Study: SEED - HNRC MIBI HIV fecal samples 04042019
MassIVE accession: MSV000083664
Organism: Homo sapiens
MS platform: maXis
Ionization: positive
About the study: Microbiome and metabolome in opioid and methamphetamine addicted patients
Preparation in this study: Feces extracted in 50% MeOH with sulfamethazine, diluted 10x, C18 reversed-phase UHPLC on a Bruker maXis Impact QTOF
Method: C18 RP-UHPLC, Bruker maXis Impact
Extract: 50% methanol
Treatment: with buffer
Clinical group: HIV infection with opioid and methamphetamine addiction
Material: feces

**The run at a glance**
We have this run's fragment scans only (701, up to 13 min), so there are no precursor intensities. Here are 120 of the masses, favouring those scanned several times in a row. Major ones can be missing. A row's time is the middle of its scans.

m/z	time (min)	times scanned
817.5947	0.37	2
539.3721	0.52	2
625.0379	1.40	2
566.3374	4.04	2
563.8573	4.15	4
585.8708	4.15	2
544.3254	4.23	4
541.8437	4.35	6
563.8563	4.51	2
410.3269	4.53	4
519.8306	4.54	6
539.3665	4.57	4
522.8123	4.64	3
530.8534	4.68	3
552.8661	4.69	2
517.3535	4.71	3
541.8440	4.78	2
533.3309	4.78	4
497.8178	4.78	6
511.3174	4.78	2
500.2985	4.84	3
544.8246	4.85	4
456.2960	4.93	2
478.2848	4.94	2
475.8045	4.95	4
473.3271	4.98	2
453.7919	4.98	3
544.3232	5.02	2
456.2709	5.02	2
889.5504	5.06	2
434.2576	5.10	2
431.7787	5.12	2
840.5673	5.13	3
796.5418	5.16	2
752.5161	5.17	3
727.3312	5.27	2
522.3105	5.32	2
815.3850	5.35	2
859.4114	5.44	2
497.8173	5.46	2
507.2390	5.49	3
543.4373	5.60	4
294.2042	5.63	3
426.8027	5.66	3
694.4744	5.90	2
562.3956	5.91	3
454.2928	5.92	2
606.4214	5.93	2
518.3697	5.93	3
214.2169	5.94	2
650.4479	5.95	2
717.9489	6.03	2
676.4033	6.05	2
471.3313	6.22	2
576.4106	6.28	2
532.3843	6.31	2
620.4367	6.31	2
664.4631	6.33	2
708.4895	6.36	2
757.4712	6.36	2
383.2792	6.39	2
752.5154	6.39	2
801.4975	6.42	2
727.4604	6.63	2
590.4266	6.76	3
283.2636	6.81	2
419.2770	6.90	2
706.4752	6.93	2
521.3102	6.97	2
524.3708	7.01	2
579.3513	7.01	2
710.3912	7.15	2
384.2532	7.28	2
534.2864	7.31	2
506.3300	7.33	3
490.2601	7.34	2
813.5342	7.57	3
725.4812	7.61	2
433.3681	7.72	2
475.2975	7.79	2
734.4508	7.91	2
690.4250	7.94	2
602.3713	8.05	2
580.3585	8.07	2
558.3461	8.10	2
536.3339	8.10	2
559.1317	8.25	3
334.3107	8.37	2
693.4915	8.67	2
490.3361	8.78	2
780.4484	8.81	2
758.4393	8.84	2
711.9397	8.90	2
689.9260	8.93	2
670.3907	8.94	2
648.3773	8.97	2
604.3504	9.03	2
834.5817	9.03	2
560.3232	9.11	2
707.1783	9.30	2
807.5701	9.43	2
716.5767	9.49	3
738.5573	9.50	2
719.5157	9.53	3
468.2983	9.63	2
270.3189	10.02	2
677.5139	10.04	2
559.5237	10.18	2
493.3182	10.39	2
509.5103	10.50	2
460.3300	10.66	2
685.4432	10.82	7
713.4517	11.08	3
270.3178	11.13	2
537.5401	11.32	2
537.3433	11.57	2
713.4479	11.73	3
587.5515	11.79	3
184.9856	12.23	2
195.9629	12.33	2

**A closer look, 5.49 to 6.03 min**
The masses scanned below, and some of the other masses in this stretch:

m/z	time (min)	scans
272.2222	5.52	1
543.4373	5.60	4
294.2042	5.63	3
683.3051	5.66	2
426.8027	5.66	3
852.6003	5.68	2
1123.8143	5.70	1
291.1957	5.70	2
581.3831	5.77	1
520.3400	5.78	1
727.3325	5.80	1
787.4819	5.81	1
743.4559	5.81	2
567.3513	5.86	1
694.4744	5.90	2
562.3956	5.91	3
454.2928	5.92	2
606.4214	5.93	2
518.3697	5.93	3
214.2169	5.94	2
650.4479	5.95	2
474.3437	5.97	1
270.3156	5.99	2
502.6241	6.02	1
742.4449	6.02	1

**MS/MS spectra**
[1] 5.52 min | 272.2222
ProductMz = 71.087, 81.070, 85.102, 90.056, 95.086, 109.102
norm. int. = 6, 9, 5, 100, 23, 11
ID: The ion is C15H30NO3+. Estimated probability 1.00. Likely class: Carboxylic acids and derivatives.
Peaks:
81.070: C6H9+
85.102: C6H13+
90.056: C3H8NO2+
95.086: C7H11+
109.102: C8H13+

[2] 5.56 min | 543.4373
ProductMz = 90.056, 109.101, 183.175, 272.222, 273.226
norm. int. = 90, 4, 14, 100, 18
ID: The ion is C30H59N2O6+. Estimated probability 0.99. Likely class: Carboxylic acids and derivatives.
Peaks:
90.056: C3H8NO2+
109.101: C8H13+
183.175: C12H23O+
272.222: C15H30NO3+

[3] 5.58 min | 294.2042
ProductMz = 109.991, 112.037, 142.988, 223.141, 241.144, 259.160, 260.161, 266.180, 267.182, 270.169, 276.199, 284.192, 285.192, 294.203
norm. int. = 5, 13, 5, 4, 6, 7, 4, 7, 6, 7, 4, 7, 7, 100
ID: [M+Na]+ of C15H29NO3; probably N-Dodecanoyl-N-methylglycine, CCCCCCCCCCCC(=O)N(C)CC(=O)O or a near isomer.

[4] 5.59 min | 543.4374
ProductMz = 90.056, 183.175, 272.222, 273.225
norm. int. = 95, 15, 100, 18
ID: Appears at about the same time as scan 3, and the two masses fit one molecule, C15H29NO3, as [M+Na]+ there and [2M+H]+ here. So this ion is probably C30H59N2O6+.
Peaks:
90.056: C3H8NO2+
183.175: C12H23O+
272.222: C15H30NO3+

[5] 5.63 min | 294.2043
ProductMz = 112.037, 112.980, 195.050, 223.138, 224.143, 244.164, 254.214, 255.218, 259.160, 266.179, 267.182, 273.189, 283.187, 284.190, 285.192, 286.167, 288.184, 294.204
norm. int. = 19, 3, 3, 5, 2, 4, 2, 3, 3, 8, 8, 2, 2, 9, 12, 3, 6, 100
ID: [M+Na]+ of C15H29NO3; probably N-Dodecanoyl-N-methylglycine, CCCCCCCCCCCC(=O)N(C)CC(=O)O or a near isomer.

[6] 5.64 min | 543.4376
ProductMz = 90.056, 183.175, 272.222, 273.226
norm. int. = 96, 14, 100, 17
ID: Appears at about the same time as scan 3, and together they fit one molecule, C15H29NO3, as [M+Na]+ there and [2M+H]+ here. That would make the ion C30H59N2O6+.
Peaks:
90.056: C3H8NO2+
183.175: C12H23O+
272.222: C15H30NO3+

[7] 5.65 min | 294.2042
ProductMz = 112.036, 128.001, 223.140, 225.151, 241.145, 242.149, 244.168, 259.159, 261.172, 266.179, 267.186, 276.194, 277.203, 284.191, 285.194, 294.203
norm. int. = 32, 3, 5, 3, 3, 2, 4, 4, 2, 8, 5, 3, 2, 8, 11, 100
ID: [M+Na]+ of C15H29NO3; probably N-Dodecanoyl-N-methylglycine, CCCCCCCCCCCC(=O)N(C)CC(=O)O or a near isomer.

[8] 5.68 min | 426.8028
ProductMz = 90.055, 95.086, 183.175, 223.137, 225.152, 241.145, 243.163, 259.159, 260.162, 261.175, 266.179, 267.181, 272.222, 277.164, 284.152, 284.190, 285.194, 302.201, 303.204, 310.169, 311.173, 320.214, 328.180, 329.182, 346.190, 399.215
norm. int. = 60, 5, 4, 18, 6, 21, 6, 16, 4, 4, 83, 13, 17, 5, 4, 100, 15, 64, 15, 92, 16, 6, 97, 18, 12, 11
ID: By mass alone: 95.086 C7H11+, 90.055 C3H8NO2+. No formula scored well. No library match.

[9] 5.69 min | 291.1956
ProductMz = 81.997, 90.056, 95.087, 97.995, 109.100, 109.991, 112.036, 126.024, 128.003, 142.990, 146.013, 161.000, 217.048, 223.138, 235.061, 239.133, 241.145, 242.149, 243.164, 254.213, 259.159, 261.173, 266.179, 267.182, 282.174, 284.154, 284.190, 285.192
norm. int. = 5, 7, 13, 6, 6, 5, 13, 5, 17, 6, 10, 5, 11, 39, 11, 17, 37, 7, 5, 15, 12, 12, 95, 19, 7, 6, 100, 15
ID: By mass alone: 95.087 C7H11+, 90.056 C3H8NO2+. No formula scored well. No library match.

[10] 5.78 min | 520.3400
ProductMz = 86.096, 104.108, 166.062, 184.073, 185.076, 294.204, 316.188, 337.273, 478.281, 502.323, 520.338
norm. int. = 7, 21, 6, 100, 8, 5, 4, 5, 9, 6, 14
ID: Lipid: LPC 18:2 (C26H50NO7P, [M+H]+). The chain is known only by its carbons and double bonds.
Peaks:
86.096: C5H12N+
104.108: C5H14NO+
184.073: C5H15NO4P+
316.188: C12H31NO6P+
337.273: C21H37O3+
520.338: C26H51NO7P+ precursor

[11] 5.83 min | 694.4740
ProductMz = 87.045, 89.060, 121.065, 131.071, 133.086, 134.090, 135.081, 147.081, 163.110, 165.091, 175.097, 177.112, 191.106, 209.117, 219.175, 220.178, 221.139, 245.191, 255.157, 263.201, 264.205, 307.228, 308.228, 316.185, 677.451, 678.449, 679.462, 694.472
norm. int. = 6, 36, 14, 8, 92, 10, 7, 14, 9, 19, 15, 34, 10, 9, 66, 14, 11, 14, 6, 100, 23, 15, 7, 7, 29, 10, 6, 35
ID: C35H68NO12+; most likely C35H64O12 as [M+NH4]+. No structure assigned. Estimated probability 0.97. Likely class: Phenol ethers.
Peaks:
87.045: C4H7O2+
89.060: C4H9O2+
121.065: C8H9O+
131.071: C6H11O3+
135.081: C9H11O+
147.081: C10H11O+
165.091: C10H13O2+
175.097: C8H15O4+
177.112: C8H17O4+
191.106: C12H15O2+
209.117: C12H17O3+
219.175: C15H23O+
221.139: C10H21O5+
245.191: C17H25O+
263.201: C17H27O2+
307.228: C19H31O3+
677.451: C35H65O12+ (NH3 lost)
678.449: C34H64NO12+ (CH4 lost)
694.472: C35H68NO12+ precursor

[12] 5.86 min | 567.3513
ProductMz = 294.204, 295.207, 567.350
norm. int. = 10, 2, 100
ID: C29H52NaO9+; most likely C29H52O9 as [M+Na]+. No structure assigned. Estimated probability 0.92. Likely class: Benzene and substituted derivatives. This ion alone may not settle the call.

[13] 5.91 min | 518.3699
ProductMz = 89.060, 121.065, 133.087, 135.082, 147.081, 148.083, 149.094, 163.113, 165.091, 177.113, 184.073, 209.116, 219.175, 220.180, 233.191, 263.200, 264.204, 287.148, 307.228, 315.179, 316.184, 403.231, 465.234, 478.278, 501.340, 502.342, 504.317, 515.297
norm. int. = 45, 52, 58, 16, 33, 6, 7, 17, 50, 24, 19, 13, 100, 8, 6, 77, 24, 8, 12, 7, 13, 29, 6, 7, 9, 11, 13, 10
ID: C27H52NO8+; most likely C27H48O8 as [M+NH4]+. No structure assigned. Estimated probability 0.98. Likely class: Benzene and substituted derivatives.
Peaks:
121.065: C8H9O+
135.082: C9H11O+
147.081: C10H11O+
163.113: C11H15O+
165.091: C10H13O2+
219.175: C15H23O+
233.191: C16H25O+
263.200: C17H27O2+
287.148: C14H23O6+
315.179: C16H27O6+
403.231: C20H35O8+
501.340: C27H49O8+ (NH3 lost)
502.342: C26H48NO8+ (CH4 lost)

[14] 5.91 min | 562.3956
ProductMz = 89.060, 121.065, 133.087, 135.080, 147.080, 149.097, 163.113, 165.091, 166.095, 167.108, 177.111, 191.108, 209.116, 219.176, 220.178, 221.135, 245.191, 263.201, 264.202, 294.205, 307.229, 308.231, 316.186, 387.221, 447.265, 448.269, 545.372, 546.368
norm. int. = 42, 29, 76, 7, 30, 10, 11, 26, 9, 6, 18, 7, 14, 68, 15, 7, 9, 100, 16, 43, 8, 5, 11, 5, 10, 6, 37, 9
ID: Elutes with scan 12, and together they fit one molecule, C29H52O9, as [M+Na]+ there and [M+NH4]+ here. That would make the ion C29H56NO9+.
Peaks:
89.060: C4H9O2+
121.065: C8H9O+
135.080: C9H11O+
147.080: C10H11O+
149.097: C10H13O+
163.113: C11H15O+
165.091: C10H13O2+
167.108: C10H15O2+
177.111: C8H17O4+
191.108: C12H15O2+
219.176: C15H23O+
245.191: C17H25O+
263.201: C17H27O2+
307.229: C19H31O3+
545.372: C29H53O9+ (NH3 lost)
546.368: C28H52NO9+ (CH4 lost)

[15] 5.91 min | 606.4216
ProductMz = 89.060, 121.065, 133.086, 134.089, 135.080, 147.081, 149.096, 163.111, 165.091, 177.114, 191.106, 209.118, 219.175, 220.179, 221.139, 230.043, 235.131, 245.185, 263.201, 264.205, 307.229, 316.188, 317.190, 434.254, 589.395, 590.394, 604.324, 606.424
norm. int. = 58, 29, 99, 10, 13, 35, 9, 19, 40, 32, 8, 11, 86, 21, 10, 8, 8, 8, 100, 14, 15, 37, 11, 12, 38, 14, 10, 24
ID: C31H60NO10+; most likely C31H56O10 as [M+NH4]+. No structure assigned. Estimated probability 0.96.
Peaks:
89.060: C4H9O2+
121.065: C8H9O+
135.080: C9H11O+
147.081: C10H11O+
149.096: C10H13O+
163.111: C11H15O+
165.091: C10H13O2+
177.114: C8H17O4+
191.106: C12H15O2+
209.118: C12H17O3+
219.175: C15H23O+
221.139: C10H21O5+
235.131: C14H19O3+
263.201: C17H27O2+
307.229: C19H31O3+
589.395: C31H57O10+ (NH3 lost)
590.394: C30H56NO10+ (CH4 lost)
606.424: C31H60NO10+ precursor
Ranked candidates for C31H56O10 [M+NH4]+:
CCCCCCCc1ccc(OCCOCCOCCOCCOCCOCCOCCOCCOCCO)cc1 (in silico) 11%
CC(C)CC(C)(C)c1ccc(OCCOCCOCCOCCOCCOCCOCCOCCOCCO)cc1 (in silico) 6%
something else 83%

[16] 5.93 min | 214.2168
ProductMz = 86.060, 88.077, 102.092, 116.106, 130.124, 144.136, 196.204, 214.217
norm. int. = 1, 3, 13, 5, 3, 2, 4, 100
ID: C13H28NO+; most likely C13H27NO as [M+H]+. No structure assigned. Estimated probability 0.99. Likely class: Fatty Acyls.
Peaks:
86.060: C4H8NO+
102.092: C5H12NO+
116.106: C6H14NO+ (C7H14 lost)
130.124: C7H16NO+ (C6H12 lost)
214.217: C13H28NO+ precursor
Ranked candidates for C13H27NO [M+H]+:
N-methyldodecanamide, CCCCCCCCCCCC(=O)NC 13%
Tridecanamide, CCCCCCCCCCCCC(N)=O 6%
something else 81%

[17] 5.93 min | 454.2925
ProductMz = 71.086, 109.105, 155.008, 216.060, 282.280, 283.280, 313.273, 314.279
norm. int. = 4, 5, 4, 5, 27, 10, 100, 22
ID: LPE 16:0, C21H44NO7P, [M+H]+; lysophosphatidylethanolamine by its class-specific fragments. The spectrum gives chain length, not branching or attachment site.
Peaks:
71.086: C5H11+
282.280: C18H36NO+
313.273: C19H37O3+

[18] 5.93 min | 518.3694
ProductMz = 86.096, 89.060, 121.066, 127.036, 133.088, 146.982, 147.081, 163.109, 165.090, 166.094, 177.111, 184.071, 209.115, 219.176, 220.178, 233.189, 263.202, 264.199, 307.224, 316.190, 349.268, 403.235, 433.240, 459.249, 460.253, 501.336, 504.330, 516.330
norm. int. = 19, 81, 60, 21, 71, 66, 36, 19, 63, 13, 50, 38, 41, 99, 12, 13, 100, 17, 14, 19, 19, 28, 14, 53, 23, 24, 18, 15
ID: By mass alone: 121.066 C8H9O+, 89.060 C4H9O2+, 86.096 C5H12N+. No formula scored well. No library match.

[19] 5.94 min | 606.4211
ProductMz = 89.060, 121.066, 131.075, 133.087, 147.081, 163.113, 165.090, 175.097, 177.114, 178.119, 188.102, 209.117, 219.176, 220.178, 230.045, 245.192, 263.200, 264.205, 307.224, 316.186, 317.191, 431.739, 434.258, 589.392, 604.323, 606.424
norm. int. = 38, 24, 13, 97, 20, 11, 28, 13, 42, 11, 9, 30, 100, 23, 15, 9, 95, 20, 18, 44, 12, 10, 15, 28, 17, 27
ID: The ion is C31H60NO10+. Estimated probability 0.97.
Peaks:
89.060: C4H9O2+
121.066: C8H9O+
147.081: C10H11O+
163.113: C11H15O+
165.090: C10H13O2+
175.097: C8H15O4+
209.117: C12H17O3+
219.176: C15H23O+
230.045: C12H8NO4+
245.192: C17H25O+
263.200: C17H27O2+
589.392: C31H57O10+ (NH3 lost)
606.424: C31H60NO10+ precursor

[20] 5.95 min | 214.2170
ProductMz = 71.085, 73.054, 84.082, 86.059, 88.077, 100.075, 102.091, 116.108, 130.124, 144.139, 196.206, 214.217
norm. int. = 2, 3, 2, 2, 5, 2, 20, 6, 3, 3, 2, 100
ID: C13H28NO+; most likely C13H27NO as [M+H]+. No structure assigned. Estimated probability 0.97. Likely class: Fatty Acyls.
Peaks:
71.085: C5H11+
84.082: C5H10N+
88.077: C4H10NO+
100.075: C5H10NO+
102.091: C5H12NO+
116.108: C6H14NO+ (C7H14 lost)
130.124: C7H16NO+ (C6H12 lost)
144.139: C8H18NO+ (C5H10 lost)
196.206: C13H26N+ (H2O lost)
214.217: C13H28NO+ precursor
Ranked candidates for C13H27NO [M+H]+:
N-methyldodecanamide, CCCCCCCCCCCC(=O)NC 12%
Tridecanamide, CCCCCCCCCCCCC(N)=O 6%
something else 82%

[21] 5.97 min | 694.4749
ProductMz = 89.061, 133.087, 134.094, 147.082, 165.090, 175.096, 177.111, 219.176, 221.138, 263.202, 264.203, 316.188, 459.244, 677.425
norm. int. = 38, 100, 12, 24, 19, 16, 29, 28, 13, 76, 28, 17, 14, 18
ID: C35H68NO12+; most likely C35H64O12 as [M+NH4]+. No structure assigned. Estimated probability 0.94. Likely class: Phenol ethers.
Peaks:
89.061: C4H9O2+
147.082: C10H11O+
175.096: C8H15O4+
177.111: C8H17O4+
219.176: C15H23O+
221.138: C10H21O5+
263.202: C17H27O2+
459.244: C19H39O12+

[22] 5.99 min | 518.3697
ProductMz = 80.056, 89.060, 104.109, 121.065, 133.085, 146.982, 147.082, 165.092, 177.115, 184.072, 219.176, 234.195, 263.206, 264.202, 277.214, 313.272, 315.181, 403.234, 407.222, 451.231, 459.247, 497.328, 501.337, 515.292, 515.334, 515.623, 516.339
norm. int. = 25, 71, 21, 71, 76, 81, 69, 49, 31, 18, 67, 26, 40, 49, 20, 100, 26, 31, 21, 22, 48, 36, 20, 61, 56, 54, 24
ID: Tentative composition C27H52NO8+.

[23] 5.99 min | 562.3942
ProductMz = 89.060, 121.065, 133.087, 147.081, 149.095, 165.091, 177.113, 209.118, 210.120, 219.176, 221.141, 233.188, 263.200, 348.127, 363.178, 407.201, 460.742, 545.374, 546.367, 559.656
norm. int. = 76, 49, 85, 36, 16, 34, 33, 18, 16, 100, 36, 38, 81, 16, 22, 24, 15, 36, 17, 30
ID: Elutes with scan 12, and the two masses fit one molecule, C29H52O9, as [M+Na]+ there and [M+NH4]+ here. That would make the ion C29H56NO9+.
Peaks:
89.060: C4H9O2+
121.065: C8H9O+
147.081: C10H11O+
165.091: C10H13O2+
177.113: C8H17O4+
209.118: C12H17O3+
219.176: C15H23O+
221.141: C10H21O5+
263.200: C17H27O2+
545.374: C29H53O9+ (NH3 lost)
546.367: C28H52NO9+ (CH4 lost)

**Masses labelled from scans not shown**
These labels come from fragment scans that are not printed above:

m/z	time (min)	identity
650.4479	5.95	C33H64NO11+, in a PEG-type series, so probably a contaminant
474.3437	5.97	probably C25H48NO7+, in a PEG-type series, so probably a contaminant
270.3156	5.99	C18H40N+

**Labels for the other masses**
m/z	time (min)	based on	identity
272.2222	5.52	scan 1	C15H30NO3+
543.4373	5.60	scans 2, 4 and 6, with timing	probably [2M+H]+ of the molecule that gives 294.2042 (likely N-Dodecanoyl-N-methylglycine or an isomer), usually a lab contaminant
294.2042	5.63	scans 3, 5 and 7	likely N-Dodecanoyl-N-methylglycine or an isomer, C15H29NO3 [M+Na]+, usually a lab contaminant
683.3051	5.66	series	likely a PEG-type polymer or detergent, one of a series 44.026 Da apart in neutral mass
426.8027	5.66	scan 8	unknown
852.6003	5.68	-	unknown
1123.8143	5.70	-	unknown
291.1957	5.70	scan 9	unknown
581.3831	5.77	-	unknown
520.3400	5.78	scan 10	LPC 18:2, C26H50NO7P [M+H]+
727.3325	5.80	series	likely a PEG-type polymer or detergent, one of a series 44.026 Da apart in neutral mass
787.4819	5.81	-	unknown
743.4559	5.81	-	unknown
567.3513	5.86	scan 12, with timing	probably [M+Na]+ of the molecule that gives 562.3956 (C29H52O9), in a PEG-type series, so probably a contaminant
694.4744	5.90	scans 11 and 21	probably C35H64O12 [M+NH4]+, in a PEG-type series, so probably a contaminant
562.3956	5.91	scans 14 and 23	probably C29H52O9 [M+NH4]+, in a PEG-type series, so probably a contaminant
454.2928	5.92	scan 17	LPE 16:0, C21H44NO7P [M+H]+
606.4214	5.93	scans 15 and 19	probably C31H56O10 [M+NH4]+, in a PEG-type series, so probably a contaminant
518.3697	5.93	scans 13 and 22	probably C27H48O8 [M+NH4]+, in a PEG-type series, so probably a contaminant
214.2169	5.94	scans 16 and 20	probably C13H27NO [M+H]+
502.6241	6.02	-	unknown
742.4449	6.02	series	likely a PEG-type polymer or detergent, one of a series 44.026 Da apart in neutral mass

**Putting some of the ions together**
- At 5.63 min, 2 masses probably come from one molecule, likely N-Dodecanoyl-N-methylglycine or an isomer (C15H29NO3), usually a lab contaminant: 294.2042 [M+Na]+ and 543.4373 [2M+H]+.
- At 5.91 min, 2 masses probably come from one molecule, C29H52O9, in a PEG-type series, so probably a contaminant: 562.3956 [M+NH4]+ and 567.3513 [M+Na]+.